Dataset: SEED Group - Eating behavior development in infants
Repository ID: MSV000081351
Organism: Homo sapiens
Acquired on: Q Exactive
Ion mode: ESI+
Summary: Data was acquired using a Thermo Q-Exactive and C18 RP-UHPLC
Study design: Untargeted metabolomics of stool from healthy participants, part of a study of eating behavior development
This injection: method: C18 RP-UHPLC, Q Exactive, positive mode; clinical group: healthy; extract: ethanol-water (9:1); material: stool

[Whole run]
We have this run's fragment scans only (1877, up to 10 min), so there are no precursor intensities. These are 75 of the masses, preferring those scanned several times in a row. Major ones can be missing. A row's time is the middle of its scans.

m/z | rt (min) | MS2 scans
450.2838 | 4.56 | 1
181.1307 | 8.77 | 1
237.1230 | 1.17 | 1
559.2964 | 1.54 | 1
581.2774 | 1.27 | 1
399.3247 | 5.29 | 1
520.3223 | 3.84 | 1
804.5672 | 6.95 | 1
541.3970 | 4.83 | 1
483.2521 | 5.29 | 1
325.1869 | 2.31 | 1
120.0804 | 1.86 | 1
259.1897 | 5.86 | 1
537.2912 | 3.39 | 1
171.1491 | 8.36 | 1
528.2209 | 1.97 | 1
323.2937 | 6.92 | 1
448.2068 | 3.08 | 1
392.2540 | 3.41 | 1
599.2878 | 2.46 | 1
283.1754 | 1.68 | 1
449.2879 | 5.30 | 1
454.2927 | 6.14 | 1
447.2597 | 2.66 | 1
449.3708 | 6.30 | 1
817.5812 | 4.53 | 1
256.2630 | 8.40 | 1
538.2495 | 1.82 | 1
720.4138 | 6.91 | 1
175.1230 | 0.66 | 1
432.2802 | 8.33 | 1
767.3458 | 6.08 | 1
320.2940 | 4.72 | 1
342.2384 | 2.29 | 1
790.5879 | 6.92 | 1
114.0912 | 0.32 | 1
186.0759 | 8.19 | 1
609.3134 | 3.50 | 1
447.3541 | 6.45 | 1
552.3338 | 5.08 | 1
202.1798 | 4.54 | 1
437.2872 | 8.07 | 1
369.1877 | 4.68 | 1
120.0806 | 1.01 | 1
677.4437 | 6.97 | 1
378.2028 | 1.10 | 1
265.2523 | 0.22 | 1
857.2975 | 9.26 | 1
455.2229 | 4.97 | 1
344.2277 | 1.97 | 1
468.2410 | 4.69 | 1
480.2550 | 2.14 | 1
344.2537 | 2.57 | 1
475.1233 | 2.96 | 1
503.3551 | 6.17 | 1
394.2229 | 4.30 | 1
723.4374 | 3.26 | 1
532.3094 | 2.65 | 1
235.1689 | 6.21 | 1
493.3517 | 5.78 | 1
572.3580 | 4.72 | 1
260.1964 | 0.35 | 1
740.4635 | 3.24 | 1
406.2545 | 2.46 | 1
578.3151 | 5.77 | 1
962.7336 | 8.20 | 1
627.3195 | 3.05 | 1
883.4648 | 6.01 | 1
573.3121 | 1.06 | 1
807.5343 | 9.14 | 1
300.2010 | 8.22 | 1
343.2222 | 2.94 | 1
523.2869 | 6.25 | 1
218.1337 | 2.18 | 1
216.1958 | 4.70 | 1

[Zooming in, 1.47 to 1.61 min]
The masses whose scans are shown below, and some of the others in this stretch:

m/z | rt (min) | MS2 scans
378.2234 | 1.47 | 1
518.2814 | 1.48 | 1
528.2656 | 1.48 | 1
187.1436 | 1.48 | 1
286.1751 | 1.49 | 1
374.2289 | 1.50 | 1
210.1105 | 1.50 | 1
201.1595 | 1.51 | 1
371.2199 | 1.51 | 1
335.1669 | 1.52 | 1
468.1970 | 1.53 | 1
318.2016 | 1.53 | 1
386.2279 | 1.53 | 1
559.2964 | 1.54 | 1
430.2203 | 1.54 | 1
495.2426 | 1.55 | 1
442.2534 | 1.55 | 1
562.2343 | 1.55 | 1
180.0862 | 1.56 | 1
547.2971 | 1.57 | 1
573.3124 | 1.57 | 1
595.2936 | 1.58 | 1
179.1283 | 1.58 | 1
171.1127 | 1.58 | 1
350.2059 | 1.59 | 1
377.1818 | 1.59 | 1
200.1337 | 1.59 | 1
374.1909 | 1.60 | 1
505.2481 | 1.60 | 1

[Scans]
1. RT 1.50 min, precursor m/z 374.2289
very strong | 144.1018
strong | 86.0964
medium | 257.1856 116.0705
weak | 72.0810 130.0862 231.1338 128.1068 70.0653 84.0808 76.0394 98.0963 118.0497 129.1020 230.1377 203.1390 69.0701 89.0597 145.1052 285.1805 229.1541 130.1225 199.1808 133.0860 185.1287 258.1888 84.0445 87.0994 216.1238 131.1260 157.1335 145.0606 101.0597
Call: Likely formula C17H31N3O6 ([M+H]+, ion C17H32N3O6+). Estimated probability 0.95.
Assigned peaks:
m/z 70.0653 C4H8N+
m/z 72.0810 C4H10N+
m/z 76.0394 C2H6NO2+
m/z 84.0808 C5H10N+
m/z 86.0964 C5H12N+
m/z 98.0963 C6H12N+
m/z 116.0705 C5H10NO2+
m/z 118.0497 C4H8NO3+
m/z 128.1068 C7H14NO+
m/z 129.1020 C6H13N2O+
m/z 130.0862 C6H12NO2+
m/z 144.1018 C7H14NO2+
m/z 231.1338 C10H19N2O4+
m/z 257.1856 C13H25N2O3+

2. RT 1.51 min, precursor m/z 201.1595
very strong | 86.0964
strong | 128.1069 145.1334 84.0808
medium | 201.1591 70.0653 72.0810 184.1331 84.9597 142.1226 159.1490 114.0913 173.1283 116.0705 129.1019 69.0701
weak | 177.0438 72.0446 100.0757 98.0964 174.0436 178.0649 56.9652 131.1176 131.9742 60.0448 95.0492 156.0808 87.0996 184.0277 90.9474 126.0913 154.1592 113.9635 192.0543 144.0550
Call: The ion is C10H21N2O2+. Estimated probability 1.00. Class: Carboxylic acids and derivatives.
Assigned peaks:
m/z 60.0448 C2H6NO+
m/z 69.0701 C5H9+
m/z 70.0653 C4H8N+
m/z 72.0446 C3H6NO+
m/z 72.0810 C4H10N+
m/z 84.0808 C5H10N+
m/z 86.0964 C5H12N+
m/z 95.0492 C6H7O+
m/z 98.0964 C6H12N+
m/z 100.0757 C5H10NO+
m/z 114.0913 C6H12NO+ (C4H9NO lost)
m/z 116.0705 C5H10NO2+ (C5H11N lost)
m/z 126.0913 C7H12NO+ (C3H9NO lost)
m/z 128.1069 C7H14NO+ (C3H7NO lost)
m/z 129.1019 C6H13N2O+ (C4H8O lost)
m/z 131.1176 C6H15N2O+ (C4H6O lost)
m/z 142.1226 C8H16NO+ (C2H5NO lost)
m/z 145.1334 C7H17N2O+ (C3H4O lost)
m/z 159.1490 C8H19N2O+ (C2H2O lost)
m/z 173.1283 C8H17N2O2+ (C2H4 lost)
m/z 184.1331 C10H18NO2+ (NH3 lost)
m/z 201.1591 C10H21N2O2+ (precursor)

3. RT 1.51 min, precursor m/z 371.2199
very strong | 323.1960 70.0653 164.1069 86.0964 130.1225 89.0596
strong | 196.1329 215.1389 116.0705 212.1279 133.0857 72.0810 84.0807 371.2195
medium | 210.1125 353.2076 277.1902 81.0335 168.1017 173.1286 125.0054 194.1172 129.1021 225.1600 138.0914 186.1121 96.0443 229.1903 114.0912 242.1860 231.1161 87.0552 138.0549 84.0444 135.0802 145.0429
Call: Low-mass fragments fit 173.1286 C8H17N2O2+, 164.1069 C10H14NO+, 138.0914 C8H12NO+, 138.0549 C7H8NO2+, 133.0857 C6H13O3+, 130.1225 C7H16NO+, 129.1021 C6H13N2O+, 116.0705 C5H10NO2+, 114.0912 C6H12NO+, 96.0443 C5H6NO+, 89.0596 C4H9O2+, 87.0552 C3H7N2O+, 86.0964 C5H12N+, 84.0807 C5H10N+, 84.0444 C4H6NO+, 81.0335 C5H5O+, 72.0810 C4H10N+, 70.0653 C4H8N+. Possible markers: 133.0857 (polyethylene glycol unit), 89.0596 (polyethylene glycol unit), 86.0964 (leucine or isoleucine immonium). No confident formula. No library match.

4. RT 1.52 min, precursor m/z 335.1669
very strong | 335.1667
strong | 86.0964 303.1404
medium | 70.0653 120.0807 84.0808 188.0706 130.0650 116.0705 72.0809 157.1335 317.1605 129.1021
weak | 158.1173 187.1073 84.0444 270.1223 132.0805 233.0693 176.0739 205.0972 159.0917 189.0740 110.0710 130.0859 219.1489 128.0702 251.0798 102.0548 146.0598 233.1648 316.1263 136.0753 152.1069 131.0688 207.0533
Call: Losses from the precursor: CH4O to 303.1404. Low-mass fragments fit 158.1173 C8H16NO2+, 157.1335 C8H17N2O+, 152.1069 C9H14NO+, 132.0805 C9H10N+, 130.0650 C9H8N+, 129.1021 C6H13N2O+, 120.0807 C8H10N+, 116.0705 C5H10NO2+, 110.0710 C5H8N3+, 102.0548 C4H8NO2+, 86.0964 C5H12N+, 84.0808 C5H10N+, 84.0444 C4H6NO+, 72.0809 C4H10N+, 70.0653 C4H8N+. Possible markers: 130.0650 (indole methylene), 120.0807 (phenylalanine immonium), 86.0964 (leucine or isoleucine immonium). No confident formula. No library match.

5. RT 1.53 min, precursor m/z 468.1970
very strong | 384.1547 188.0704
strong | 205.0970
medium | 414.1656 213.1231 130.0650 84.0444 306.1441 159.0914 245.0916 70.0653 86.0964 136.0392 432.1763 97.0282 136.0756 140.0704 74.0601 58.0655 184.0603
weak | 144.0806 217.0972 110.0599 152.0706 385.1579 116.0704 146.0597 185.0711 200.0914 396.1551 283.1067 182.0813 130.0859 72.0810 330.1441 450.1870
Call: Likely formula C21H29N3O9 ([M+H]+, ion C21H30N3O9+). Estimated probability 0.99. Class: Carboxylic acids and derivatives.
Assigned peaks:
m/z 58.0655 C3H8N+
m/z 70.0653 C4H8N+
m/z 72.0810 C4H10N+
m/z 74.0601 C3H8NO+
m/z 84.0444 C4H6NO+
m/z 86.0964 C5H12N+
m/z 97.0282 C5H5O2+
m/z 110.0599 C6H8NO+
m/z 116.0704 C5H10NO2+
m/z 130.0650 C9H8N+
m/z 130.0859 C6H12NO2+
m/z 136.0392 C7H6NO2+
m/z 136.0756 C8H10NO+
m/z 140.0704 C7H10NO2+
m/z 144.0806 C10H10N+
m/z 146.0597 C9H8NO+
m/z 152.0706 C8H10NO2+
m/z 159.0914 C10H11N2+
m/z 182.0813 C9H12NO3+
m/z 184.0603 C8H10NO4+
m/z 185.0711 C11H9N2O+
m/z 188.0704 C11H10NO2+
m/z 200.0914 C9H14NO4+
m/z 205.0970 C11H13N2O2+
m/z 213.1231 C10H17N2O3+
m/z 217.0972 C12H13N2O2+
m/z 245.0916 C13H13N2O3+
m/z 306.1441 C15H20N3O4+
m/z 330.1441 C17H20N3O4+
m/z 384.1547 C20H22N3O5+
m/z 396.1551 C21H22N3O5+
m/z 414.1656 C21H24N3O6+ (3 H2O lost)
m/z 432.1763 C21H26N3O7+ (2 H2O lost)
m/z 450.1870 C21H28N3O8+ (H2O lost)
Possible structures for C21H29N3O9 [M+H]+ (probability):
CC(O)C(NCC(=O)C(O)C(O)C(O)CO)C(=O)NC(Cc1c[nH]c2ccccc12)C(=O)O (in silico) (15%)
none of these (85%)

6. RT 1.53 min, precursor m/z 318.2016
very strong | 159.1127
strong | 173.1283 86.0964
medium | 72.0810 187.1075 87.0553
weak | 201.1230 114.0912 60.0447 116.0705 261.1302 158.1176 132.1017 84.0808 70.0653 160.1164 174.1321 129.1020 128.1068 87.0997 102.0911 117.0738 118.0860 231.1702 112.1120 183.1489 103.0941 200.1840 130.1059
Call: Likely formula C14H27N3O5 ([M+H]+, ion C14H28N3O5+). Estimated probability 0.99. Class: Carboxylic acids and derivatives.
Assigned peaks:
m/z 60.0447 C2H6NO+
m/z 70.0653 C4H8N+
m/z 72.0810 C4H10N+
m/z 84.0808 C5H10N+
m/z 86.0964 C5H12N+
m/z 87.0553 C3H7N2O+
m/z 114.0912 C6H12NO+
m/z 116.0705 C5H10NO2+
m/z 132.1017 C6H14NO2+
m/z 158.1176 C8H16NO2+
m/z 159.1127 C7H15N2O2+
m/z 173.1283 C8H17N2O2+
m/z 187.1075 C8H15N2O3+
m/z 201.1230 C9H17N2O3+
Possible structures for C14H27N3O5 [M+H]+ (probability):
Ser-Val-Ile, CCC(C)C(NC(=O)C(NC(=O)C(N)CO)C(C)C)C(=O)O (20%)
Ser-Val-Leu, CC(C)CC(NC(=O)C(NC(=O)C(N)CO)C(C)C)C(=O)O (15%)
Ser-Leu-Val, CC(C)CC(NC(=O)C(N)CO)C(=O)NC(C(=O)O)C(C)C (7%)
none of these (58%)

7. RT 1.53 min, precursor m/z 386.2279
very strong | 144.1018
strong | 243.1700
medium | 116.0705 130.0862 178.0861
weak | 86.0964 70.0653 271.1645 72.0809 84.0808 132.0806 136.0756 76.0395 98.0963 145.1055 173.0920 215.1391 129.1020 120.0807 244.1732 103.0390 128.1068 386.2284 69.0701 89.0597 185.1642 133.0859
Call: Likely formula C18H31N3O6 ([M+H]+, ion C18H32N3O6+). Estimated probability 0.99. Class: Carboxylic acids and derivatives.
Assigned peaks:
m/z 70.0653 C4H8N+
m/z 72.0809 C4H10N+
m/z 86.0964 C5H12N+
m/z 116.0705 C5H10NO2+
m/z 130.0862 C6H12NO2+
m/z 144.1018 C7H14NO2+
m/z 178.0861 C10H12NO2+
m/z 243.1700 C12H23N2O3+
m/z 271.1645 C13H23N2O4+
m/z 386.2284 C18H32N3O6+ (precursor)

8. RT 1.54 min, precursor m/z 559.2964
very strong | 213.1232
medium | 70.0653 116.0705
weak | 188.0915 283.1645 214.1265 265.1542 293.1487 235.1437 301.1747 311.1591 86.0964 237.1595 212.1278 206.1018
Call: Low-mass fragments fit 116.0705 C5H10NO2+, 70.0653 C4H8N+. Possible markers: 70.0653 (proline immonium). Ranked ion formulas (unconfirmed): C25H43N4O10+, score 0.28. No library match.

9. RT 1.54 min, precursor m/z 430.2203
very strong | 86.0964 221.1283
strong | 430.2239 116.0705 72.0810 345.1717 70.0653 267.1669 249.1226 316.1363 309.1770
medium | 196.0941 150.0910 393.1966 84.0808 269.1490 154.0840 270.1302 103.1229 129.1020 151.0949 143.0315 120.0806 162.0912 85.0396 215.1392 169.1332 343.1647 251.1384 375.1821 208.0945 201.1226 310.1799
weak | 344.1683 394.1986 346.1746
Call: Low-mass fragments fit 120.0806 C8H10N+, 116.0705 C5H10NO2+, 103.1229 C5H15N2+, 86.0964 C5H12N+, 85.0396 C3H5N2O+, 84.0808 C5H10N+, 72.0810 C4H10N+, 70.0653 C4H8N+. Possible markers: 120.0806 (phenylalanine immonium), 86.0964 (leucine or isoleucine immonium), 84.0808 (lysine or pipecolate immonium). No confident formula. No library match.

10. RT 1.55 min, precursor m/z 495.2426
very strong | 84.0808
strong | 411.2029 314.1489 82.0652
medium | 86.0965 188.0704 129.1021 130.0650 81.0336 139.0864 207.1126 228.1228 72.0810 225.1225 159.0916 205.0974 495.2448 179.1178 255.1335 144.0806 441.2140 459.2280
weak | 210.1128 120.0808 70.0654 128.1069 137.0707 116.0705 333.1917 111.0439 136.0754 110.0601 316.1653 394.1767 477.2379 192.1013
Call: Likely formula C23H34N4O8 ([M+H]+, ion C23H35N4O8+). Estimated probability 0.76. Class: Carboxylic acids and derivatives.
Assigned peaks:
m/z 70.0654 C4H8N+
m/z 72.0810 C4H10N+
m/z 81.0336 C5H5O+
m/z 82.0652 C5H8N+
m/z 84.0808 C5H10N+
m/z 86.0965 C5H12N+
m/z 110.0601 C6H8NO+
m/z 111.0439 C6H7O2+
m/z 116.0705 C5H10NO2+
m/z 120.0808 C8H10N+
m/z 128.1069 C7H14NO+
m/z 129.1021 C6H13N2O+
m/z 130.0650 C9H8N+
m/z 136.0754 C8H10NO+
m/z 137.0707 C7H9N2O+
m/z 139.0864 C7H11N2O+
m/z 144.0806 C10H10N+
m/z 159.0916 C10H11N2+
m/z 179.1178 C10H15N2O+
m/z 188.0704 C11H10NO2+
m/z 192.1013 C11H14NO2+
m/z 205.0974 C11H13N2O2+
m/z 207.1126 C11H15N2O2+
m/z 210.1128 C11H16NO3+
m/z 225.1225 C11H17N2O3+
m/z 228.1228 C11H18NO4+
m/z 255.1335 C12H19N2O4+
m/z 314.1489 C17H20N3O3+
m/z 316.1653 C17H22N3O3+
m/z 333.1917 C17H25N4O3+
m/z 394.1767 C22H24N3O4+
m/z 441.2140 C23H29N4O5+ (3 H2O lost)
m/z 495.2448 C23H35N4O8+ (precursor)

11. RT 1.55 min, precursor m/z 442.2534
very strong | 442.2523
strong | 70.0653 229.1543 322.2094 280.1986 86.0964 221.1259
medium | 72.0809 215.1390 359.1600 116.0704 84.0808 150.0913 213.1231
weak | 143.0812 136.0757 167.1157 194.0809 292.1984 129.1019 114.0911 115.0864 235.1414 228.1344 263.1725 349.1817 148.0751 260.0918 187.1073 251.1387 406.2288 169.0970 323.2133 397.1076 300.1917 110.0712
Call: Low-mass fragments fit 150.0913 C9H12NO+, 143.0812 C6H11N2O2+, 136.0757 C8H10NO+, 116.0704 C5H10NO2+, 115.0864 C5H11N2O+, 110.0712 C5H8N3+, 86.0964 C5H12N+, 84.0808 C5H10N+, 72.0809 C4H10N+, 70.0653 C4H8N+. Possible markers: 86.0964 (leucine or isoleucine immonium), 84.0808 (lysine or pipecolate immonium), 70.0653 (proline immonium). Ranked ion formulas (unconfirmed): C21H36N3O7+, score 0.21. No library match.

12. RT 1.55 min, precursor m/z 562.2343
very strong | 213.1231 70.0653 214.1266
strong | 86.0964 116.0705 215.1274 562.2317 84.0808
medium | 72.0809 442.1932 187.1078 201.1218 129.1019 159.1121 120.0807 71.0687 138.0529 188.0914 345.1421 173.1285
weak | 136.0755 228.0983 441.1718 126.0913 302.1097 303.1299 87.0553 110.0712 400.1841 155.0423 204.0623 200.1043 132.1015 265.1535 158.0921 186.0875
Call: Likely formula C25H37N3O10 ([M+Na]+, ion C25H37N3NaO10+). Estimated probability 0.93. Class: Carboxylic acids and derivatives.
Assigned peaks:
m/z 70.0653 C4H8N+
m/z 72.0809 C4H10N+
m/z 84.0808 C5H10N+
m/z 86.0964 C5H12N+
m/z 87.0553 C3H7N2O+
m/z 110.0712 C5H8N3+
m/z 116.0705 C5H10NO2+
m/z 120.0807 C8H10N+
m/z 126.0913 C7H12NO+
m/z 129.1019 C6H13N2O+
m/z 132.1015 C6H14NO2+
m/z 136.0755 C8H10NO+
m/z 138.0529 C5H9NNaO2+
m/z 155.0423 C4H8N2NaO3+
m/z 158.0921 C6H12N3O2+
m/z 159.1121 C7H15N2O2+
m/z 173.1285 C8H17N2O2+
m/z 187.1078 C8H15N2O3+
m/z 188.0914 C8H14NO4+
m/z 200.1043 C11H15NNaO+
m/z 201.1218 C7H18N2NaO3+
m/z 213.1231 C10H17N2O3+
m/z 215.1274 C11H19O4+
m/z 265.1535 C14H21N2O3+
m/z 302.1097 C13H17N3NaO4+
m/z 345.1421 C16H22N2NaO5+
m/z 400.1841 C19H27N3NaO5+
m/z 441.1718 C19H30NaO10+
m/z 442.1932 C21H29N3NaO6+
m/z 562.2317 C25H37N3NaO10+ (precursor)
Possible structures for C25H37N3O10 [M+Na]+ (probability):
CC(C)C(NCC(=O)C(O)C(O)C(O)CO)C(=O)NC(Cc1ccc(O)cc1)C(=O)N1CCCC1C(=O)O (in silico) (11%)
none of these (89%)

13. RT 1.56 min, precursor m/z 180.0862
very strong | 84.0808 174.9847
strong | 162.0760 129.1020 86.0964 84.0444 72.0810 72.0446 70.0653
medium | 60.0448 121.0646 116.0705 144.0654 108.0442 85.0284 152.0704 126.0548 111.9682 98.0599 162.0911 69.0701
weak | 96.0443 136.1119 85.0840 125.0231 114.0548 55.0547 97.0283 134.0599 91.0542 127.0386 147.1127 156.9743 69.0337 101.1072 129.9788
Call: [M+H]+ of C6H13NO5; probably Glucosamine, NC1C(O)OC(CO)C(O)C1O or a near isomer. Estimated probability 0.82.
Assigned peaks:
m/z 55.0547 C4H7+
m/z 60.0448 C2H6NO+
m/z 69.0337 C4H5O+
m/z 69.0701 C5H9+
m/z 70.0653 C4H8N+
m/z 72.0446 C3H6NO+
m/z 72.0810 C4H10N+
m/z 84.0444 C4H6NO+
m/z 84.0808 C5H10N+ (CH4O5 lost)
m/z 85.0284 C4H5O2+
m/z 96.0443 C5H6NO+
m/z 97.0283 C5H5O2+
m/z 98.0599 C5H8NO+
m/z 108.0442 C6H6NO+
m/z 114.0548 C5H8NO2+
m/z 116.0705 C5H10NO2+ (CH2O2 + H2O lost)
m/z 126.0548 C6H8NO2+ (3 H2O lost)
m/z 127.0386 C6H7O3+ (2 H2O + NH3 lost)
m/z 144.0654 C6H10NO3+ (2 H2O lost)
m/z 162.0760 C6H12NO4+ (H2O lost)
Possible structures for C6H13NO5 [M+H]+ (probability):
Glucosamine, NC1C(O)OC(CO)C(O)C1O (48%)
2-amino-3,4,5,6-tetrahydroxyhexanal, NC(C=O)C(O)C(O)C(O)CO (25%)
6-iminohexane-1,2,3,4,5-pentol, N=CC(O)C(O)C(O)C(O)CO (10%)
3-amino-3-deoxy-glucopyranose, NC1C(O)C(O)OC(CO)C1O (4%)
none of these (13%)

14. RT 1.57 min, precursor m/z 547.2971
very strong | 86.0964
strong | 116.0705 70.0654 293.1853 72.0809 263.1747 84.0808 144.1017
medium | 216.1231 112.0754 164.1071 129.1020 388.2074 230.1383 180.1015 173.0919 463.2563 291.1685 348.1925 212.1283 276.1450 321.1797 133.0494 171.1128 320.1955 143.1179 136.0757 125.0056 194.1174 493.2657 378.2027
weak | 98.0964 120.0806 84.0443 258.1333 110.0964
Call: Losses from the precursor: 3 H2O to 493.2657. Low-mass fragments fit 173.0919 C7H13N2O3+, 171.1128 C8H15N2O2+, 164.1071 C10H14NO+, 143.1179 C7H15N2O+, 136.0757 C8H10NO+, 129.1020 C6H13N2O+, 120.0806 C8H10N+, 116.0705 C5H10NO2+, 110.0964 C7H12N+, 98.0964 C6H12N+, 86.0964 C5H12N+, 84.0808 C5H10N+, 84.0443 C4H6NO+, 72.0809 C4H10N+, 70.0654 C4H8N+. Possible markers: 86.0964 (leucine or isoleucine immonium), 84.0808 (lysine or pipecolate immonium), 70.0654 (proline immonium). Ranked ion formulas (unconfirmed): C24H43N4O10+, score 0.10. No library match.

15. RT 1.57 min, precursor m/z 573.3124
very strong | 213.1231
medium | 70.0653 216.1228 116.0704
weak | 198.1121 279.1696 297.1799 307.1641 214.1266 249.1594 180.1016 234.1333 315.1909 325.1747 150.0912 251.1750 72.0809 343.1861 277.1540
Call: Ion formula probably C26H45N4O10+. Estimated probability 0.88.
Assigned peaks:
m/z 70.0653 C4H8N+
m/z 116.0704 C5H10NO2+
m/z 198.1121 C10H16NO3+
m/z 213.1231 C10H17N2O3+
m/z 216.1228 C10H18NO4+
m/z 279.1696 C15H23N2O3+
m/z 297.1799 C15H25N2O4+
m/z 307.1641 C16H23N2O4+

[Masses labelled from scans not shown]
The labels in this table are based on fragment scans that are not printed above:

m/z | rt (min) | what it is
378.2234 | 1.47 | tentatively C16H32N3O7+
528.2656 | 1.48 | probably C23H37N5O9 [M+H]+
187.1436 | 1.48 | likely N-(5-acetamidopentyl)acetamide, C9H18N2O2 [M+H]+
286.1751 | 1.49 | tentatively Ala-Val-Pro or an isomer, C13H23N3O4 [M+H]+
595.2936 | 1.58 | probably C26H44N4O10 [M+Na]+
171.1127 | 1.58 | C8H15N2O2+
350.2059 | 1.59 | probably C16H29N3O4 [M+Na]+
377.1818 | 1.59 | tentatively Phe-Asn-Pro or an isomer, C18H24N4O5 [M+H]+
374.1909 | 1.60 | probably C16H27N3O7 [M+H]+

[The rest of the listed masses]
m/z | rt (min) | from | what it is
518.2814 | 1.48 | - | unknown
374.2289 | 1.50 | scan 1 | probably C17H31N3O6 [M+H]+
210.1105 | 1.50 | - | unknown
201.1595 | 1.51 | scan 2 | C10H21N2O2+
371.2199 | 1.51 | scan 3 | unknown
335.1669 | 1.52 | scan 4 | unknown
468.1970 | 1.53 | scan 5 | probably C21H29N3O9 [M+H]+
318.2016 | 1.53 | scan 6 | probably C14H27N3O5 [M+H]+
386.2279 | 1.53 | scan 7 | probably C18H31N3O6 [M+H]+
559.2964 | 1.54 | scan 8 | unknown
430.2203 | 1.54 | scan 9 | unknown
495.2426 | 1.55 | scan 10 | probably C23H34N4O8 [M+H]+
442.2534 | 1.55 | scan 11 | unknown
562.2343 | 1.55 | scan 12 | probably C25H37N3O10 [M+Na]+
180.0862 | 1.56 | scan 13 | likely Glucosamine or an isomer, C6H13NO5 [M+H]+
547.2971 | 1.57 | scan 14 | unknown
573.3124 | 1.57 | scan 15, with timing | probably [M+H]+ of the molecule that gives 595.2936 (C26H44N4O10)
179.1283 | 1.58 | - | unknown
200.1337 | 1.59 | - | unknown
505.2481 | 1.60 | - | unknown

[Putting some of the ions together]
- At 1.58 min, 2 masses probably come from one molecule, C26H44N4O10: 595.2936 [M+Na]+ and 573.3124 [M+H]+.